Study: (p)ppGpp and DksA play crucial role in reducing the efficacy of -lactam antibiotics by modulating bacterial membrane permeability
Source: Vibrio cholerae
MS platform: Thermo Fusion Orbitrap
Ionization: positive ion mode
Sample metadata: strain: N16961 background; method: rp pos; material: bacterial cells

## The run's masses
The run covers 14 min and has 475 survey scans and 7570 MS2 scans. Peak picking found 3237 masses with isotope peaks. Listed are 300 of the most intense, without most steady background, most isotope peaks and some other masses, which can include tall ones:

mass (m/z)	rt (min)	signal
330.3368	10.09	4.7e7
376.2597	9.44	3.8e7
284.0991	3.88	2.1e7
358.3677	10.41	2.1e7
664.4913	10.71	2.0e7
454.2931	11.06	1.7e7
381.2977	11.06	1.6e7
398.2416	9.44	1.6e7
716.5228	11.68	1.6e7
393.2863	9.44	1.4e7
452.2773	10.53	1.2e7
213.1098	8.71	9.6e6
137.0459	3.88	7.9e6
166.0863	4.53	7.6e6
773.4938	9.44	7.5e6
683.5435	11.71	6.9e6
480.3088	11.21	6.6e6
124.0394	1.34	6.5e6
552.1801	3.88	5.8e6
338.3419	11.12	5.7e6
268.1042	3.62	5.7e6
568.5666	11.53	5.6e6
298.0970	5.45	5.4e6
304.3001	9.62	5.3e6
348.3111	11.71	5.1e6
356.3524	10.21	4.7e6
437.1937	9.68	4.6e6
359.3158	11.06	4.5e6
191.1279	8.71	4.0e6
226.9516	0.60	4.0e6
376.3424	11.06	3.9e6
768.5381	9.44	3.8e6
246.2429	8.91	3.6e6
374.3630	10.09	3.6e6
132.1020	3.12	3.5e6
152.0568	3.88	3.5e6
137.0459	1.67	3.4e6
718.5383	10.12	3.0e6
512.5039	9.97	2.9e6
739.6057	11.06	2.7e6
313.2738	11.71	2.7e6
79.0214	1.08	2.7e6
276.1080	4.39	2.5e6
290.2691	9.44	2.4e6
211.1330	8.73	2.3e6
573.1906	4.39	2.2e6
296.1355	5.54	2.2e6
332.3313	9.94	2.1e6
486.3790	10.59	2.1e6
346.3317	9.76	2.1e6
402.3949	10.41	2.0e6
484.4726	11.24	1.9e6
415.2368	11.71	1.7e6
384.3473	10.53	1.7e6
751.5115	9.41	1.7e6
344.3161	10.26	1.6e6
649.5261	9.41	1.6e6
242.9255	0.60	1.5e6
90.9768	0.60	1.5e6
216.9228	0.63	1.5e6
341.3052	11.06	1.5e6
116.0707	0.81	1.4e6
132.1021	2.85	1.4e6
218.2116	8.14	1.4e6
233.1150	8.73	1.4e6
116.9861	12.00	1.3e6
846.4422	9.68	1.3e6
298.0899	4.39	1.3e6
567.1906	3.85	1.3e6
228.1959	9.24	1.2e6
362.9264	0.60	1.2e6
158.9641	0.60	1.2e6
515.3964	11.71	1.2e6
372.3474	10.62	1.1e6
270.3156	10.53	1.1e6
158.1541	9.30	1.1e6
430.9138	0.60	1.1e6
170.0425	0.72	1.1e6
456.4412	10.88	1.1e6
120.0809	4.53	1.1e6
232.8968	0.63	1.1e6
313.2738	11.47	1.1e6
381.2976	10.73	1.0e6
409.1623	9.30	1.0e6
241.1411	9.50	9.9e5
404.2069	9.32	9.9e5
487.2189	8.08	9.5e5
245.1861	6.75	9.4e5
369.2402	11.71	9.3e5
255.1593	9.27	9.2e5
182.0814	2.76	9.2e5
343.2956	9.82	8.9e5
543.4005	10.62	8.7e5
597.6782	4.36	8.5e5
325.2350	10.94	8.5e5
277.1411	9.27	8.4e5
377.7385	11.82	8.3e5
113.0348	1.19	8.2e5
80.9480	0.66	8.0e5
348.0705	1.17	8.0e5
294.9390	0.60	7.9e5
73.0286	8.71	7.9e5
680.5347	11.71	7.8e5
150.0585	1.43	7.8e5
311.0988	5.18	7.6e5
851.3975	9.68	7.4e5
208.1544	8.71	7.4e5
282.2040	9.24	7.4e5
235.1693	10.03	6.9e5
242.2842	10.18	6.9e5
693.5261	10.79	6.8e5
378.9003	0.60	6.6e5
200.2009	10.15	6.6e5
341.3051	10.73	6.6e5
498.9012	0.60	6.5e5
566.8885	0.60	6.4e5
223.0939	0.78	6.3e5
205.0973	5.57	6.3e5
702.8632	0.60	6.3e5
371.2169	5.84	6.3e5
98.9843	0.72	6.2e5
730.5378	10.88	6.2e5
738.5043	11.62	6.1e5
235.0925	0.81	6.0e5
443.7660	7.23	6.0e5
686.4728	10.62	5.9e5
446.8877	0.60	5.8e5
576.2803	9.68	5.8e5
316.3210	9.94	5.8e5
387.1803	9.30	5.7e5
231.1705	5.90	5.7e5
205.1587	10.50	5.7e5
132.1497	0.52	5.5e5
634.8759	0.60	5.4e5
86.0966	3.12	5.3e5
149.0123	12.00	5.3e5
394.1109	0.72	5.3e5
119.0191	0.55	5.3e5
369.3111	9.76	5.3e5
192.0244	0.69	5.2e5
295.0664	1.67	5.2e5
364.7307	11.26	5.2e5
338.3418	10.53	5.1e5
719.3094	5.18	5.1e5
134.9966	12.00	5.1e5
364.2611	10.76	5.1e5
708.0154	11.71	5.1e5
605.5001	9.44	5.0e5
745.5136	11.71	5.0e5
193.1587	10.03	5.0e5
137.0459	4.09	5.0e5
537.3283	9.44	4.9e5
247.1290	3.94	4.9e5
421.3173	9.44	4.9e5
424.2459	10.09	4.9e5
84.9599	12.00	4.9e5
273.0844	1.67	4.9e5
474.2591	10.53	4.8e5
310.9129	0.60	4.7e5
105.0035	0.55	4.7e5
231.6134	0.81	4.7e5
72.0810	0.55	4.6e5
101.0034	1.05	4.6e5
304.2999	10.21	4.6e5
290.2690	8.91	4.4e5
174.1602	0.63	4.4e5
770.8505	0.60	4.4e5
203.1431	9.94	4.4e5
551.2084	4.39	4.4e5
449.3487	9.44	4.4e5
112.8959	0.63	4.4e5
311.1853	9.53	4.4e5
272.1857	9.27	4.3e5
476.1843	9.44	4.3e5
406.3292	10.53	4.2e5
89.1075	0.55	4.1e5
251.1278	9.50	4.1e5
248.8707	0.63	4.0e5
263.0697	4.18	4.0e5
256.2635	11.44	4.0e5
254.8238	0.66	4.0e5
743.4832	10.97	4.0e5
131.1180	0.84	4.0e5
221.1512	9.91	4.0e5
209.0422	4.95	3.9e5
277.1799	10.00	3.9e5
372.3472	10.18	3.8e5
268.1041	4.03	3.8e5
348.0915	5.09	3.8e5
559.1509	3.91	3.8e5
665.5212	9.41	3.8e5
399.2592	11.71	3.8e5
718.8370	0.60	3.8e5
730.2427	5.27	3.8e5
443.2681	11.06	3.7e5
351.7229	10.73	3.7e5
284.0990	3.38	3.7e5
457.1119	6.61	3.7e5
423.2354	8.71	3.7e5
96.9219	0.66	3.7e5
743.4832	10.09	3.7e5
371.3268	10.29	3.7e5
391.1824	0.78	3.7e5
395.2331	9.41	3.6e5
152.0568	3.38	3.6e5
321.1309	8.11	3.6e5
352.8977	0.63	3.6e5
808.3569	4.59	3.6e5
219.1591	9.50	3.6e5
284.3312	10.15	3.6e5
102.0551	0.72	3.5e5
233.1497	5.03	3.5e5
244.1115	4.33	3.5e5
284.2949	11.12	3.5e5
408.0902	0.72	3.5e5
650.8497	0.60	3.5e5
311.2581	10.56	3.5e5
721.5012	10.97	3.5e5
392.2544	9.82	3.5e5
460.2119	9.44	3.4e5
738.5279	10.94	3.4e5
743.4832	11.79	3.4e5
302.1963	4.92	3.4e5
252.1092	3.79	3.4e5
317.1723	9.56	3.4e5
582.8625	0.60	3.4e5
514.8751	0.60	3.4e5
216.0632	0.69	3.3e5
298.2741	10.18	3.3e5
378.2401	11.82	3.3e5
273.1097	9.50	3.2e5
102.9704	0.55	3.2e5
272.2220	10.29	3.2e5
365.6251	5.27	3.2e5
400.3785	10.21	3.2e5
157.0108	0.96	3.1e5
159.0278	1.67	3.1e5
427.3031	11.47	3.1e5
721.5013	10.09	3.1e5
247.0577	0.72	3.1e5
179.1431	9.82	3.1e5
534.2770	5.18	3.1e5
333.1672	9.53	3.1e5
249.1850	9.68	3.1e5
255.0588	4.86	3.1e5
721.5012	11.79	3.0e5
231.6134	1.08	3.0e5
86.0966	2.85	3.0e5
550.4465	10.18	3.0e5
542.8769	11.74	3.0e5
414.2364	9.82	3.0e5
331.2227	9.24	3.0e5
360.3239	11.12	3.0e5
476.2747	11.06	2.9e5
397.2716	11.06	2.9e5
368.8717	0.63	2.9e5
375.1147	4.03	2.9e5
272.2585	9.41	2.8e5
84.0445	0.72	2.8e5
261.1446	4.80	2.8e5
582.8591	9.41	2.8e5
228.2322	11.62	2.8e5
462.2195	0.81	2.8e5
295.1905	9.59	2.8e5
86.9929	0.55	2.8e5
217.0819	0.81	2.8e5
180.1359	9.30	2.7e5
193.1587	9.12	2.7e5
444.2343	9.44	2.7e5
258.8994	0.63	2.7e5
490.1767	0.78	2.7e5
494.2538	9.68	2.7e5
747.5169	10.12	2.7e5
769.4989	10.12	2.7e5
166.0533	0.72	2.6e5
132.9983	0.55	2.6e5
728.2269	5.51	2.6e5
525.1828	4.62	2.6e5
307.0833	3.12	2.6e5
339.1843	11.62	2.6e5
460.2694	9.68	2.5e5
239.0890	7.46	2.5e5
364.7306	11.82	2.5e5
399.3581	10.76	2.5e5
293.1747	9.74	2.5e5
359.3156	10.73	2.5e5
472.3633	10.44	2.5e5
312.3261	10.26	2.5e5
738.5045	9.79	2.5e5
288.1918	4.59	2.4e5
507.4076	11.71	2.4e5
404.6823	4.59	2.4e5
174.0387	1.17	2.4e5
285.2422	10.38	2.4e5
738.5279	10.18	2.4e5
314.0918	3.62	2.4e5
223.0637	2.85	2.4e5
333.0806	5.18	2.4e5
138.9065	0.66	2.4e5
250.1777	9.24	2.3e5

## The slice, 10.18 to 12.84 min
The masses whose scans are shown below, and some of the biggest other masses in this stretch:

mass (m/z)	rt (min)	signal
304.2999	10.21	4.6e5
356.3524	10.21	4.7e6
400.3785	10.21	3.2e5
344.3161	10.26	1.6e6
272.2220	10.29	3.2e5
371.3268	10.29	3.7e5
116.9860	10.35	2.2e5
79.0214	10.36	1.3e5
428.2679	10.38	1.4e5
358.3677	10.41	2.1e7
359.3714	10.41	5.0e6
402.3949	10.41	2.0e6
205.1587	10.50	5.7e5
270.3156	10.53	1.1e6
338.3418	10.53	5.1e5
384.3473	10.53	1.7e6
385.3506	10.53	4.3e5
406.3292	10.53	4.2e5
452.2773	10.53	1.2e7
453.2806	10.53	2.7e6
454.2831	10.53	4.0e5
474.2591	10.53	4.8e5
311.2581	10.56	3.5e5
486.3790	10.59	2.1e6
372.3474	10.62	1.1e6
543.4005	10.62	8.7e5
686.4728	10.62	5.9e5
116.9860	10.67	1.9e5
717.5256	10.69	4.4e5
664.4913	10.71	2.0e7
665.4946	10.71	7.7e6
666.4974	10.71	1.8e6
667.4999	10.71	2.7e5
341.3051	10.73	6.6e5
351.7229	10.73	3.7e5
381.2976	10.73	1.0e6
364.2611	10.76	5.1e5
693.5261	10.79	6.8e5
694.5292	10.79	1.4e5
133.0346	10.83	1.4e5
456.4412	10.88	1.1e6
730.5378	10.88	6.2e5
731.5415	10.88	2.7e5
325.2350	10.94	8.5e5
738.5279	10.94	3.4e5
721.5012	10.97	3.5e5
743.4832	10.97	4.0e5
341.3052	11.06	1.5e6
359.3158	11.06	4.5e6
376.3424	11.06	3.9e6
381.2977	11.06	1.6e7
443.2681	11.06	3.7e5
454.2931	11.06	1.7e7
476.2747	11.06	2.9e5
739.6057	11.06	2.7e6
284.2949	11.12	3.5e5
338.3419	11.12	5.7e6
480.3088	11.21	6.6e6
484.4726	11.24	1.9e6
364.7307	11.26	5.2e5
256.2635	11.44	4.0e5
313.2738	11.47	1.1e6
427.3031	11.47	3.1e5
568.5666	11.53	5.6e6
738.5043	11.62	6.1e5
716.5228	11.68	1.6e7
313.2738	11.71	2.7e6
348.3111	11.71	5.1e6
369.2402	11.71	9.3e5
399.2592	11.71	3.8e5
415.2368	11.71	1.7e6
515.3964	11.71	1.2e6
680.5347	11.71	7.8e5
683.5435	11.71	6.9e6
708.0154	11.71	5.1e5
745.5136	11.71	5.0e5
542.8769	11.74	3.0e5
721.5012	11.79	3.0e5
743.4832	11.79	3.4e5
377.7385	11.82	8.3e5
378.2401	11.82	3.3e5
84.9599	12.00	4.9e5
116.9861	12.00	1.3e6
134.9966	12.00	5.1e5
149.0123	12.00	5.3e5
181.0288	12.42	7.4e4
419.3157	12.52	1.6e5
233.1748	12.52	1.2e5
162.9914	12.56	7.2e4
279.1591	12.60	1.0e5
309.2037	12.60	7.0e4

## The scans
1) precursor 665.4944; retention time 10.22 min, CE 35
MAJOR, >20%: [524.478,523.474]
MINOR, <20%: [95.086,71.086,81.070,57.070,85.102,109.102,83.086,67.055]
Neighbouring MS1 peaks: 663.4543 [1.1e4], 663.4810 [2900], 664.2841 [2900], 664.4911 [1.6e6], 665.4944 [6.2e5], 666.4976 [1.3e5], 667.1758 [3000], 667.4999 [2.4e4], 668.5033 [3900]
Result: Ion formula C35H71NO8P+; adduct and structure open. The selected precursor is its M+1 isotope peak.

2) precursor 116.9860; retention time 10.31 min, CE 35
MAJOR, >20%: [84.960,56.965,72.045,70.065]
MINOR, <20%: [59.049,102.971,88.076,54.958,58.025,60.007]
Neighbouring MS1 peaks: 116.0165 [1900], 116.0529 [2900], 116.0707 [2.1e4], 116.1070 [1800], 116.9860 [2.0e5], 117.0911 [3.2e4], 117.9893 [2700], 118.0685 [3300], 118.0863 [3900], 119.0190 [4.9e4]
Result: Likely inorganic or metal-containing ion. A better scan would help confirm this.

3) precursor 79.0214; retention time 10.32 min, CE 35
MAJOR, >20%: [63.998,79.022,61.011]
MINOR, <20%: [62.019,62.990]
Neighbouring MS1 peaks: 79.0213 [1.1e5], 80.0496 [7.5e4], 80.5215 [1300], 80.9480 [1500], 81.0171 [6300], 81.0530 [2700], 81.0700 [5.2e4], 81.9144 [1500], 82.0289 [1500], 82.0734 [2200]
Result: Likely Dimethyl sulfoxide, C[S+](C)[O-] (C2H6OS, [M+H]+). A better scan would help confirm this.
Peaks:
  61.011 C2H5S+ (loss of H2O)
  79.022 precursor
Candidates for C2H6OS [M+H]+, with the chance of each:
  Dimethyl sulfoxide, C[S+](C)[O-], p=84%
  none of these, p=16%

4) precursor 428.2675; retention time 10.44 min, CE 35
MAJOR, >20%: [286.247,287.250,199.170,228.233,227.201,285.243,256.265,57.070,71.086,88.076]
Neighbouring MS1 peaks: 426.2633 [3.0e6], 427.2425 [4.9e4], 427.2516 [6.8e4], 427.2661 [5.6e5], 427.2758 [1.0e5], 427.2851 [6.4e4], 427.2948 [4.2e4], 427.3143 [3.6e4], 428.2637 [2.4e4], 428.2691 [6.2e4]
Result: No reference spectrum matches. No confident formula. Mass differences fit C2H8NO4P to 287.250. Small ions: 88.076 C4H10NO+, 71.086 C5H11+, 57.070 C4H9+. The spectrum may be mixed.

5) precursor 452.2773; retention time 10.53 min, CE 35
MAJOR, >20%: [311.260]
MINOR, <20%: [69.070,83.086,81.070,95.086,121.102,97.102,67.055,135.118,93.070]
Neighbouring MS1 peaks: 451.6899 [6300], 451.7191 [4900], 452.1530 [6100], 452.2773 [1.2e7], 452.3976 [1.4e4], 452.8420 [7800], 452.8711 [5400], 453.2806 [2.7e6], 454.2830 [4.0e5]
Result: Lipid: LPE 16:1 (C21H42NO7P, [M+H]+).
Peaks:
  67.055 C5H7+
  69.070 C5H9+
  81.070 C6H9+
  83.086 C6H11+
  95.086 C7H11+
  97.102 C7H13+
  121.102 C9H13+
  135.118 C10H15+
  311.260 C19H35O3+ (loss of C2H8NO4P)

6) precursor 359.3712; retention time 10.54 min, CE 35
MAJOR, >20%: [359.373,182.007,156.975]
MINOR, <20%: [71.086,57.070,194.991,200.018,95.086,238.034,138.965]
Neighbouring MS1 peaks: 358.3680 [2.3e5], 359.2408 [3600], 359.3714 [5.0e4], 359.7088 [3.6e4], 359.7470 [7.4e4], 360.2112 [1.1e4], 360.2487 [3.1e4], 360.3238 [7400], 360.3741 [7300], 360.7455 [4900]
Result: Ion formula C22H48NO2+; adduct and structure open. The selected precursor is its M+1 isotope peak. The spectrum may be mixed.

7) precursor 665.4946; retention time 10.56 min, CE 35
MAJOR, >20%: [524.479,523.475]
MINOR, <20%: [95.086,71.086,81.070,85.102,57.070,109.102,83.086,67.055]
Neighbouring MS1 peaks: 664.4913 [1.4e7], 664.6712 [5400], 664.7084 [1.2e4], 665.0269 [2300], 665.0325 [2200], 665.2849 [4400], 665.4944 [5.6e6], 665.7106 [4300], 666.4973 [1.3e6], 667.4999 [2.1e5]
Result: Ion formula C35H71NO8P+; adduct and structure open. The selected precursor is its M+1 isotope peak.

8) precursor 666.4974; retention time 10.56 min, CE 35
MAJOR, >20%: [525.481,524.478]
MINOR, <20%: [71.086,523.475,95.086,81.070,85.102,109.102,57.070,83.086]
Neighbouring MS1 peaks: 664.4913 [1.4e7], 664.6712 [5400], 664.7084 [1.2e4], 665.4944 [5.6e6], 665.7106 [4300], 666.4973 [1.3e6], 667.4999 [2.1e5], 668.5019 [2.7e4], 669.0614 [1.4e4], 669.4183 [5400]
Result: Tentative composition C35H71NO8P+. The selected precursor is its M+2 isotope peak.

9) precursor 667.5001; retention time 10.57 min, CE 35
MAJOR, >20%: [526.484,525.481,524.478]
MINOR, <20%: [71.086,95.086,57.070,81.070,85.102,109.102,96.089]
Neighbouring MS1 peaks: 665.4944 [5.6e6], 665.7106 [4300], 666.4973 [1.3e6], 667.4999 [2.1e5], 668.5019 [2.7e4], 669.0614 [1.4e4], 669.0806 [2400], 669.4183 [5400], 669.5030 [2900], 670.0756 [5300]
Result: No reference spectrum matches. No confident formula. Mass differences fit C2H8NO4P to 526.484. Small ions: 109.102 C8H13+, 95.086 C7H11+, 85.102 C6H13+, 81.070 C6H9+, 71.086 C5H11+, 57.070 C4H9+.

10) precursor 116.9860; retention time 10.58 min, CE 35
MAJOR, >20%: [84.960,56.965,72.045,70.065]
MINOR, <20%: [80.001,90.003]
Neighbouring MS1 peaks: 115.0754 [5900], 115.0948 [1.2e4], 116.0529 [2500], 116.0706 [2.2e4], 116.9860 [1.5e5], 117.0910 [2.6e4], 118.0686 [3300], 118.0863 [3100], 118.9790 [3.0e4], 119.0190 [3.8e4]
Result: Likely inorganic or metal-containing ion. A better scan would help confirm this.

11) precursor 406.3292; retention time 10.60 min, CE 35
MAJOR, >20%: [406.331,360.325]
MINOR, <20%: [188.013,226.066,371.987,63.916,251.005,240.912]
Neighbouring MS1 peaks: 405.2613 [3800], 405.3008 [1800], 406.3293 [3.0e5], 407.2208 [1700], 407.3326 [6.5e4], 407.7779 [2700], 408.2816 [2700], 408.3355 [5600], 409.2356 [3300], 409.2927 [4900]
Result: Tentative composition C23H45NNaO3+. A better scan would help confirm this.
Peaks:
  360.325 C22H43NNaO+ (loss of CH2O2)
  406.331 precursor
Candidates for C23H45NO3 [M+Na]+, with the chance of each:
  Serinolamide A, CCCCCCCCCCCCCC=CCCC(=O)N(C)C(CO)COC, p=15%
  11-(dodecanoylamino)undecanoic acid, CCCCCCCCCCCC(=O)NCCCCCCCCCCC(=O)O, p=3%
  none of these, p=82%

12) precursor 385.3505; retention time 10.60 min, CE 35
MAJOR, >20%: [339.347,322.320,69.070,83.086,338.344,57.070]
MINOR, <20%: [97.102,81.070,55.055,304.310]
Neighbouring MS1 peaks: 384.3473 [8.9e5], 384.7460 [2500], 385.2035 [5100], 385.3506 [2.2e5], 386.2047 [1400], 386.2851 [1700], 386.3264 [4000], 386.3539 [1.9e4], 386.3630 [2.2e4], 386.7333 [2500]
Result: Likely formula C23H45NO3 ([M+H]+, ion C23H46NO3+). The selected precursor is its M+1 isotope peak.

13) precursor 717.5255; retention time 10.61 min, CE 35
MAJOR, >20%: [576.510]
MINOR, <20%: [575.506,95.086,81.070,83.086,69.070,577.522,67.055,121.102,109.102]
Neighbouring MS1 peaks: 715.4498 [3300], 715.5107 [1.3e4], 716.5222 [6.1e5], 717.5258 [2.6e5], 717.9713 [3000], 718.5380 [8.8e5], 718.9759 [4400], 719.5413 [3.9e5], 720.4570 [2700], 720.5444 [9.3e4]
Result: Ion formula C39H75NO8P+; adduct and structure open. The selected precursor is its M+1 isotope peak.

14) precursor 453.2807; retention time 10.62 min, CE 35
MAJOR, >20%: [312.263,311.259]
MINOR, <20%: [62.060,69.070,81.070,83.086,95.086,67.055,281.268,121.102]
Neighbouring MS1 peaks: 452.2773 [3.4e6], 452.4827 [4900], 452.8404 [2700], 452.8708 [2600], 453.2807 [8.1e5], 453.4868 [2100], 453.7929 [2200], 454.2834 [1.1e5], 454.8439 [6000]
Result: Ion formula C21H43NO7P+; adduct and structure open. The selected precursor is its M+1 isotope peak.

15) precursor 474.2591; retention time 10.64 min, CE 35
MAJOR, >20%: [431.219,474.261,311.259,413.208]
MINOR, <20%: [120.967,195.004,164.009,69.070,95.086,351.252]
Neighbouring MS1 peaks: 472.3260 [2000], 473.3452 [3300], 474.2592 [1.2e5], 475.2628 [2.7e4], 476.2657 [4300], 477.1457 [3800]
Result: Comes out with scan 5, and the two masses fit one molecule, C21H42NO7P, as [M+H]+ there and [M+Na]+ here. Tentatively the lipid LPE 16:1 (C21H42NO7P, [M+Na]+).
Peaks:
  164.009 C2H8NNaO4P+
  195.004 C3H9NaO6P+
  311.259 C19H35O3+ (loss of C2H7NNaO4P)
  413.208 C19H35NaO6P+ (loss of C2H7NO)
  431.219 C19H37NaO7P+ (loss of C2H5N)
  474.261 precursor

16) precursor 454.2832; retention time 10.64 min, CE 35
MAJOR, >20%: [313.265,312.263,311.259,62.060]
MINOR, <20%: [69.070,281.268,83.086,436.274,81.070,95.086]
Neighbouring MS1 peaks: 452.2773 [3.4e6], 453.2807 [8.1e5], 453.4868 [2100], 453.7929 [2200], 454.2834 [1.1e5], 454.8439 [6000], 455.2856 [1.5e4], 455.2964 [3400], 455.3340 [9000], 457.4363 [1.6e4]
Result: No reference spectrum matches. No confident formula. Mass differences fit H2O to 436.274, C2H8NO4P to 313.265. Small ions: 95.086 C7H11+, 83.086 C6H11+, 81.070 C6H9+, 69.070 C5H9+, 62.060 C2H8NO+.

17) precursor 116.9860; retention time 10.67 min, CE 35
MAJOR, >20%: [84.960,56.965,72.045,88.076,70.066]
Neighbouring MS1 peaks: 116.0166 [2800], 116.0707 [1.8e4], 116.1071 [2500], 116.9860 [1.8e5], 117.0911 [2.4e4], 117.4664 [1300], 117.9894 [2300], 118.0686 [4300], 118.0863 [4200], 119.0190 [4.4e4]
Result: Likely inorganic or metal-containing ion. A better scan would help confirm this.

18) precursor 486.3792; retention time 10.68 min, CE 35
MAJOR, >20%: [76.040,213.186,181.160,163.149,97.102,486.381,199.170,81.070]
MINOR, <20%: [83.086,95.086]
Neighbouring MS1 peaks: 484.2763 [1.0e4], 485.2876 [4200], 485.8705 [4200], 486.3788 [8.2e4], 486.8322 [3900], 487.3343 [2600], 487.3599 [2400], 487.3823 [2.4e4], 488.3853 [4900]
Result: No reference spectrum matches. Ranked ion formulas (unconfirmed): C27H52NO6+, score 0.87. If C27H52NO6+: assigned product ions: 213.186 C13H25O2+, 199.170 C12H23O2+, 181.160 C12H21O+, 163.149 C12H19+, 97.102 C7H13+, 95.086 C7H11+, 83.086 C6H11+, 81.070 C6H9+.

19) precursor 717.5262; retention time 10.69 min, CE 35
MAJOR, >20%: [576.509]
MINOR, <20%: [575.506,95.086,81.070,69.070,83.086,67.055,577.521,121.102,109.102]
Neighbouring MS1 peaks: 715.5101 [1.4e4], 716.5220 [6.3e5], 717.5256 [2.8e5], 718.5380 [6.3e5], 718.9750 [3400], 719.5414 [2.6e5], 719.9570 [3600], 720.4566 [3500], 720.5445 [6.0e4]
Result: Ion formula C39H75NO8P+; adduct and structure open. The selected precursor is its M+1 isotope peak.

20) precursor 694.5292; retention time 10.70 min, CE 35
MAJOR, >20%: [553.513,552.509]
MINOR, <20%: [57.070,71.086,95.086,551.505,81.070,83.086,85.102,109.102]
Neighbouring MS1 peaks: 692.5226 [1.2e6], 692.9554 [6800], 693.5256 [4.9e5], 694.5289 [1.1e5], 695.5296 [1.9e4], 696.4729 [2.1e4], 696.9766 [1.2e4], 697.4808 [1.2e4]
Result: Tentative composition C37H75NO8P+. The selected precursor is its M+2 isotope peak.

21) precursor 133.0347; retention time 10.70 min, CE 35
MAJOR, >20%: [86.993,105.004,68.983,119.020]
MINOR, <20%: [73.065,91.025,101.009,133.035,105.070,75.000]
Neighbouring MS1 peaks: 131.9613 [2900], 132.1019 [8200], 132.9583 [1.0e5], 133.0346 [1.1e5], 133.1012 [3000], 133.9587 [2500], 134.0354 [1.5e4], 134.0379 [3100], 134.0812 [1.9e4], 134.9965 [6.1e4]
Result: Likely magnesium adduct ion: MgC3H9O4+.

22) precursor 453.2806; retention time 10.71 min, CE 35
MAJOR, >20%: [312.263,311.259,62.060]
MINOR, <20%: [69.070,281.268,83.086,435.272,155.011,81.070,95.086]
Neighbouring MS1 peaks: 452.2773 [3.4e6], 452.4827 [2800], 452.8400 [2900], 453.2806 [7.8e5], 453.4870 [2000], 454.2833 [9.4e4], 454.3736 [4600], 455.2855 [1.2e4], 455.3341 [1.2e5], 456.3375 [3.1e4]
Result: Ion formula C21H43NO7P+; adduct and structure open. The selected precursor is its M+1 isotope peak.

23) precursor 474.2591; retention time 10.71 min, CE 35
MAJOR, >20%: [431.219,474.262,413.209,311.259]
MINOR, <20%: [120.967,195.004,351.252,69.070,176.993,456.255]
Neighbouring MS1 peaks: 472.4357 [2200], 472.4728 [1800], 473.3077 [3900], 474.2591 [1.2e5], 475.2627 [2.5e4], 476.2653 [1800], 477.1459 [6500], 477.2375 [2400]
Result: Comes out with scan 5, and together they fit one molecule, C21H42NO7P, as [M+H]+ there and [M+Na]+ here. Tentatively the lipid LPE 16:1 (C21H42NO7P, [M+Na]+).
Peaks:
  69.070 C5H9+
  176.993 C3H7NaO5P+
  195.004 C3H9NaO6P+
  311.259 C19H35O3+ (loss of C2H7NNaO4P)
  351.252 C19H36NaO4+ (loss of C2H6NO3P)
  413.209 C19H35NaO6P+ (loss of C2H7NO)
  431.219 C19H37NaO7P+ (loss of C2H5N)
  474.262 precursor

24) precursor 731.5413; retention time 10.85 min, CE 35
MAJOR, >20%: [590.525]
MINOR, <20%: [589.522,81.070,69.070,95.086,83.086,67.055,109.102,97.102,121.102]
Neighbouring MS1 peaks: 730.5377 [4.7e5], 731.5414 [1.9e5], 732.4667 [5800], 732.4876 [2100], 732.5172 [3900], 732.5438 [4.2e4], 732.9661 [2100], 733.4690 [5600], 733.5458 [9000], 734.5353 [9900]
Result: Ion formula C40H77NO8P+; adduct and structure open. The selected precursor is its M+1 isotope peak.

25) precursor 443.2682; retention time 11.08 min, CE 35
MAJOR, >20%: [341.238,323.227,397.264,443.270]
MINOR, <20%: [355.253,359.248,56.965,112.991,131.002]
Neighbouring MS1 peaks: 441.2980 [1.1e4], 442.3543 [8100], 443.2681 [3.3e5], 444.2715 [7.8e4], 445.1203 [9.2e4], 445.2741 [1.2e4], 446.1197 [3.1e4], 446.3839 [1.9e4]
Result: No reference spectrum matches. Ranked ion formulas (unconfirmed): C21H39N4O4S+, score 0.12. Mass differences fit CH2O2 to 397.264.

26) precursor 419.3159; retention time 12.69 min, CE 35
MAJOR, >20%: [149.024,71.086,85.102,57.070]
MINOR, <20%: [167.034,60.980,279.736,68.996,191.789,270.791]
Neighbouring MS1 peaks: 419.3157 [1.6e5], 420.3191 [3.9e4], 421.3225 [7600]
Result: Formula only (level 4): C26H42O4, [M+H]+.
Peaks:
  57.070 C4H9+
  71.086 C5H11+
  85.102 C6H13+
  149.024 C8H5O3+

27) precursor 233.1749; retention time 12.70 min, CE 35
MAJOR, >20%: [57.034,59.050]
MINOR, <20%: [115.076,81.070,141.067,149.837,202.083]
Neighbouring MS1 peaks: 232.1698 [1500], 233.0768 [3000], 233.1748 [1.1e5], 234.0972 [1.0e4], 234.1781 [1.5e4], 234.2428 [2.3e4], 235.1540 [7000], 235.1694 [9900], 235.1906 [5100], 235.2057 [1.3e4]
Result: Ion formula C12H25O4+; adduct and structure open.
Peaks:
  57.034 C3H5O+ (loss of C9H20O3)
  59.050 C3H7O+ (loss of C9H18O3)
  81.070 C6H9+
  115.076 C6H11O2+ (loss of C6H14O2)
Candidates, with the chance of each:
  C=CCOCC(C)OCC(C)OCC(C)O as [M+H]+, p=5%
  Tetrapropylene glycol, CC(O)COC(C)COC(C)COC(C)CO as [M+H-H2O]+, p=5%
  none of these, p=90%

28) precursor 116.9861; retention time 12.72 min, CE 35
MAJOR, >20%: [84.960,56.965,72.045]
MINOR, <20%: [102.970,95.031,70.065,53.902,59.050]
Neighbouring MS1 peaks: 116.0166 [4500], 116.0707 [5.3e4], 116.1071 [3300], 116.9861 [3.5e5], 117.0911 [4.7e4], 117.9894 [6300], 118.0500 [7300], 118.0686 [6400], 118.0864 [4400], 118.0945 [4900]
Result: Likely inorganic or metal-containing ion. A better scan would help confirm this.

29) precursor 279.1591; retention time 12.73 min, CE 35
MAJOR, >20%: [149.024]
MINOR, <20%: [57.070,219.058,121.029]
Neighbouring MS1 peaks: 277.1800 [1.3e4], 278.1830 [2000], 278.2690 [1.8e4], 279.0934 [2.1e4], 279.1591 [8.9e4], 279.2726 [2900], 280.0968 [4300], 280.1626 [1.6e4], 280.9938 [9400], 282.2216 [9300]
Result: [M+H]+ of C16H22O4; probably Dibutyl phthalate, CCCCOC(=O)c1ccccc1C(=O)OCCCC or a near isomer. Likely class: Benzene and substituted derivatives.
Peaks:
  57.070 C4H9+
  149.024 C8H5O3+ (loss of C8H18O)

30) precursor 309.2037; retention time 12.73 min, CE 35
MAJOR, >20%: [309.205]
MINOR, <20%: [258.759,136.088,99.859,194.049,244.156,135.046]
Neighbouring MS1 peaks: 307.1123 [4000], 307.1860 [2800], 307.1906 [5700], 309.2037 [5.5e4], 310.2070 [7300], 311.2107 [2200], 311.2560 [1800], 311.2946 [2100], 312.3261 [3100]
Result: Tentative composition C16H30NaO4+. A better scan would help confirm this.

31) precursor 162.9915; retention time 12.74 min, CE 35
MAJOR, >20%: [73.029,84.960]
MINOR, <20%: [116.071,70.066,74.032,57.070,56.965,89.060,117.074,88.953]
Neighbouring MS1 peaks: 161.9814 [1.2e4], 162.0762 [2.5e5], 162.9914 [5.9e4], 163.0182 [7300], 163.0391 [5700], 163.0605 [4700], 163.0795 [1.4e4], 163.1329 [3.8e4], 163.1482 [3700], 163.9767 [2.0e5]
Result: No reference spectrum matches. No confident formula. The spectrum may be mixed.

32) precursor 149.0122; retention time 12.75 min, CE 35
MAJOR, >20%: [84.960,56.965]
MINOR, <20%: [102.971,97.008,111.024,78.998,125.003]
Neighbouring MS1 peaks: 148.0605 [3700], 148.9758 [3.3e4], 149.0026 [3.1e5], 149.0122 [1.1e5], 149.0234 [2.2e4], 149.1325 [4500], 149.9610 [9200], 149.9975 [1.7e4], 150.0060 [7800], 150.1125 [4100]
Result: Likely calcium adduct ion: CaC3H9O4+. The spectrum may be mixed.

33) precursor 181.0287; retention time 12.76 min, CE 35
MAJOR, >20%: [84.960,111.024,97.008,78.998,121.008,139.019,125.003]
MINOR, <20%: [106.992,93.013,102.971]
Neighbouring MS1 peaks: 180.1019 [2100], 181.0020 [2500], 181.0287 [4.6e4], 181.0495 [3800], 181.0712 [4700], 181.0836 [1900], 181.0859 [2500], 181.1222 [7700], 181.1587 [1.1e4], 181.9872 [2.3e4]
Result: Likely calcium adduct ion: CaC6H9N2O2+.

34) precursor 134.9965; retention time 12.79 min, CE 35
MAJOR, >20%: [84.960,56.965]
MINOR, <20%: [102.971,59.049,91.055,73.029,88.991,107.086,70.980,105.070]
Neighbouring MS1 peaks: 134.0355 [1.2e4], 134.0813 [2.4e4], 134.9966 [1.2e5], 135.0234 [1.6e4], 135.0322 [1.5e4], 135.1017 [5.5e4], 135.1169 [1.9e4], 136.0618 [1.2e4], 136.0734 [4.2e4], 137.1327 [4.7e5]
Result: Likely calcium adduct ion: CaC2H7O4+.

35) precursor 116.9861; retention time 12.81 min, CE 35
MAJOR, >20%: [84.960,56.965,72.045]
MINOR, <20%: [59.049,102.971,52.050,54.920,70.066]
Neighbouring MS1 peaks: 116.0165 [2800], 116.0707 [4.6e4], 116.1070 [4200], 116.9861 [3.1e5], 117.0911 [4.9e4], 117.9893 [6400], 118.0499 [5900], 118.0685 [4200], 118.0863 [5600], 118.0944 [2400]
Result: Likely inorganic or metal-containing ion.

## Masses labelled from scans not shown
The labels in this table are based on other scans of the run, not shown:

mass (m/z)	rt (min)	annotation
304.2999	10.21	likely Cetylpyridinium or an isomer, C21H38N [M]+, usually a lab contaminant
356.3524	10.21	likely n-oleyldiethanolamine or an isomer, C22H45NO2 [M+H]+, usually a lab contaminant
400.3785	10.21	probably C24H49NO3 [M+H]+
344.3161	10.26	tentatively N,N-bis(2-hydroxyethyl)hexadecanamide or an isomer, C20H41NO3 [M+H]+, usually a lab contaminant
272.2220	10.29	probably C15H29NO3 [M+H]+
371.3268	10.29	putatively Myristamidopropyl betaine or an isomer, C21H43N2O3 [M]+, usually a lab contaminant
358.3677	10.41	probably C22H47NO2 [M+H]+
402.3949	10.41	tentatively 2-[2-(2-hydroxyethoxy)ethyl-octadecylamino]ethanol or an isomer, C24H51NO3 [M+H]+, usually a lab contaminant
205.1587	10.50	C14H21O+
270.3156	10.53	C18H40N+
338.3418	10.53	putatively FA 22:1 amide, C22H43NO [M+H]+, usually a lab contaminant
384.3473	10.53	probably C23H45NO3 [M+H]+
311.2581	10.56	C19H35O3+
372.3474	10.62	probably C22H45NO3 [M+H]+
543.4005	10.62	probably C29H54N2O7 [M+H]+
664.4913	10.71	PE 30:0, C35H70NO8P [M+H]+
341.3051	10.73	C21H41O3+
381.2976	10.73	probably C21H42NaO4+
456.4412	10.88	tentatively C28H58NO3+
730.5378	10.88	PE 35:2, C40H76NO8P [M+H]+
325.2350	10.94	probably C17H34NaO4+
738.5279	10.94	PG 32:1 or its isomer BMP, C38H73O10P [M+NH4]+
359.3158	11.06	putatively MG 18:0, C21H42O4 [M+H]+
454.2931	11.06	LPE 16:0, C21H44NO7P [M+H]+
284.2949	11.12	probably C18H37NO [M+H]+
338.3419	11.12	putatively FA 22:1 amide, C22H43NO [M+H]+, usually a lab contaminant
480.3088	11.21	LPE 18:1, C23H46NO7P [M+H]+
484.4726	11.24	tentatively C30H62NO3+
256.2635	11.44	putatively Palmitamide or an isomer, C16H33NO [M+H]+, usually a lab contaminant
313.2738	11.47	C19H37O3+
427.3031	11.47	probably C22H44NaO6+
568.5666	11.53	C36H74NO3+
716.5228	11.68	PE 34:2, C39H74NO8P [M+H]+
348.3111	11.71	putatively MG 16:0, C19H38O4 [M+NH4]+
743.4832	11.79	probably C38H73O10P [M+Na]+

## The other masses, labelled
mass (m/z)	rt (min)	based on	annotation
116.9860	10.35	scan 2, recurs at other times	probably an inorganic or metal-containing ion (perhaps background, or a peak's tail)
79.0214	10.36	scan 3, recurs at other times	likely Dimethyl sulfoxide, C2H6OS [M+H]+, usually a lab contaminant (perhaps background, or a peak's tail)
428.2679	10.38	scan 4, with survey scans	probably an isotope peak of 426.2621
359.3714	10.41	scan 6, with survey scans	probably an isotope peak of 358.3677
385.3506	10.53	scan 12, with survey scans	probably an isotope peak of 384.3473
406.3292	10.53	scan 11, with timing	probably [M+Na]+ of the molecule that gives 384.3473 (C23H45NO3)
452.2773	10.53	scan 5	LPE 16:1, C21H42NO7P [M+H]+
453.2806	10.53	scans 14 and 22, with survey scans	probably an isotope peak of 452.2773
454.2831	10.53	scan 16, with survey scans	probably an isotope peak of 452.2773
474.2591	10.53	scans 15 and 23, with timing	probably [M+Na]+ of the molecule that gives 452.2773 (LPE 16:1)
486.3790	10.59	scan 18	unassigned
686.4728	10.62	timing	probably [M+Na]+ of the molecule that gives 664.4913 (PE 30:0)
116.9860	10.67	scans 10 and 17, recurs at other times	probably an inorganic or metal-containing ion (perhaps background, or a peak's tail)
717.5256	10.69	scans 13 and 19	perhaps an isotope peak of C39H75NO8P+
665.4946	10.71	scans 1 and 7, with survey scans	probably an isotope peak of 664.4913
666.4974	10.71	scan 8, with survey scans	probably an isotope peak of 664.4913
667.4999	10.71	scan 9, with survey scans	probably an isotope peak of 664.4913
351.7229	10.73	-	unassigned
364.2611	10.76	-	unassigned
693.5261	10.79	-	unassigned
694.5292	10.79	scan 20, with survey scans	probably an isotope peak of 693.5261
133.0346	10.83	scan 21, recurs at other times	probably a magnesium adduct ion (perhaps background, or a peak's tail)
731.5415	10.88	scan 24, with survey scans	probably an isotope peak of 730.5378
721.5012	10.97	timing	probably [M+H]+ of the molecule that gives 738.5279 (PG 32:1 or its isomer BMP)
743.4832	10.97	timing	probably [M+Na]+ of the molecule that gives 738.5279 (PG 32:1 or its isomer BMP)
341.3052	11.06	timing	probably [M+H-H2O]+ of the molecule that gives 359.3158 (putatively MG 18:0)
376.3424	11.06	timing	probably [M+NH4]+ of the molecule that gives 359.3158 (putatively MG 18:0)
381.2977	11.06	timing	probably [M+Na]+ of the molecule that gives 359.3158 (putatively MG 18:0)
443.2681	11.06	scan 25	unassigned
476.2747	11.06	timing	probably [M+Na]+ of the molecule that gives 454.2931 (LPE 16:0)
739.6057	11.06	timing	probably [2M+Na]+ of the molecule that gives 359.3158 (putatively MG 18:0)
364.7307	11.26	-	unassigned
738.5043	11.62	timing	probably [M+Na]+ of the molecule that gives 716.5228 (PE 34:2)
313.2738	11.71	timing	probably [M+H-H2O]+ of the molecule that gives 348.3111 (putatively MG 16:0)
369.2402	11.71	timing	probably [M+K]+ of the molecule that gives 348.3111 (putatively MG 16:0)
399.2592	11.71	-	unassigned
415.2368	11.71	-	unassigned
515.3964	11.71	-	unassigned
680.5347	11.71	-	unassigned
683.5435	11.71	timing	probably [2M+Na]+ of the molecule that gives 348.3111 (putatively MG 16:0)
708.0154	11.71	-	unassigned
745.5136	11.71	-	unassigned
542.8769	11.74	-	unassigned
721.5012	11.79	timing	probably [M+H]+ of the molecule that gives 743.4832 (C38H73O10P)
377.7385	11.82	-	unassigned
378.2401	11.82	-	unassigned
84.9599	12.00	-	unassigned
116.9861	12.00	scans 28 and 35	probably an inorganic or metal-containing ion
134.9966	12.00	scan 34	probably a calcium adduct ion
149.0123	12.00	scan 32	probably a calcium adduct ion
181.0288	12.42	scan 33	probably a calcium adduct ion
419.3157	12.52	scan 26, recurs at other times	probably C26H42O4 [M+H]+ (perhaps background, or a peak's tail)
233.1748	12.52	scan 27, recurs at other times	C12H25O4+ (perhaps background, or a peak's tail)
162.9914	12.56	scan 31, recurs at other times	unassigned (perhaps background, or a peak's tail)
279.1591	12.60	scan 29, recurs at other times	likely Dibutyl phthalate or an isomer, C16H22O4 [M+H]+, usually a lab contaminant (perhaps background, or a peak's tail)
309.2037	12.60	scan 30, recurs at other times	tentatively C16H30NaO4+ (perhaps background, or a peak's tail)

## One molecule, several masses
- At 10.53 min, 2 masses probably come from one molecule, LPE 16:1 (C21H42NO7P): 452.2773 [M+H]+ and 474.2591 [M+Na]+.
- At 10.53 min, 2 masses probably come from one molecule, C23H45NO3: 384.3473 [M+H]+ and 406.3292 [M+Na]+.
- At 10.71 min, 2 masses probably come from one molecule, PE 30:0 (C35H70NO8P): 664.4913 [M+H]+ and 686.4728 [M+Na]+.
- At 10.94 min, 3 masses probably come from one molecule, PG 32:1 or its isomer BMP (C38H73O10P): 738.5279 [M+NH4]+, 721.5012 [M+H]+ and 743.4832 [M+Na]+.
- At 11.06 min, 2 masses probably come from one molecule, LPE 16:0 (C21H44NO7P): 454.2931 [M+H]+ and 476.2747 [M+Na]+.
- At 11.06 min, 5 masses probably come from one molecule, putatively MG 18:0 (C21H42O4): 359.3158 [M+H]+, 381.2977 [M+Na]+, 376.3424 [M+NH4]+, 341.3052 [M+H-H2O]+ and 739.6057 [2M+Na]+.
- At 11.68 min, 2 masses probably come from one molecule, PE 34:2 (C39H74NO8P): 716.5228 [M+H]+ and 738.5043 [M+Na]+.
- At 11.71 min, 4 masses probably come from one molecule, putatively MG 16:0 (C19H38O4): 348.3111 [M+NH4]+, 369.2402 [M+K]+, 313.2738 [M+H-H2O]+ and 683.5435 [2M+Na]+.
- At 11.79 min, 2 masses probably come from one molecule, C38H73O10P: 743.4832 [M+Na]+ and 721.5012 [M+H]+.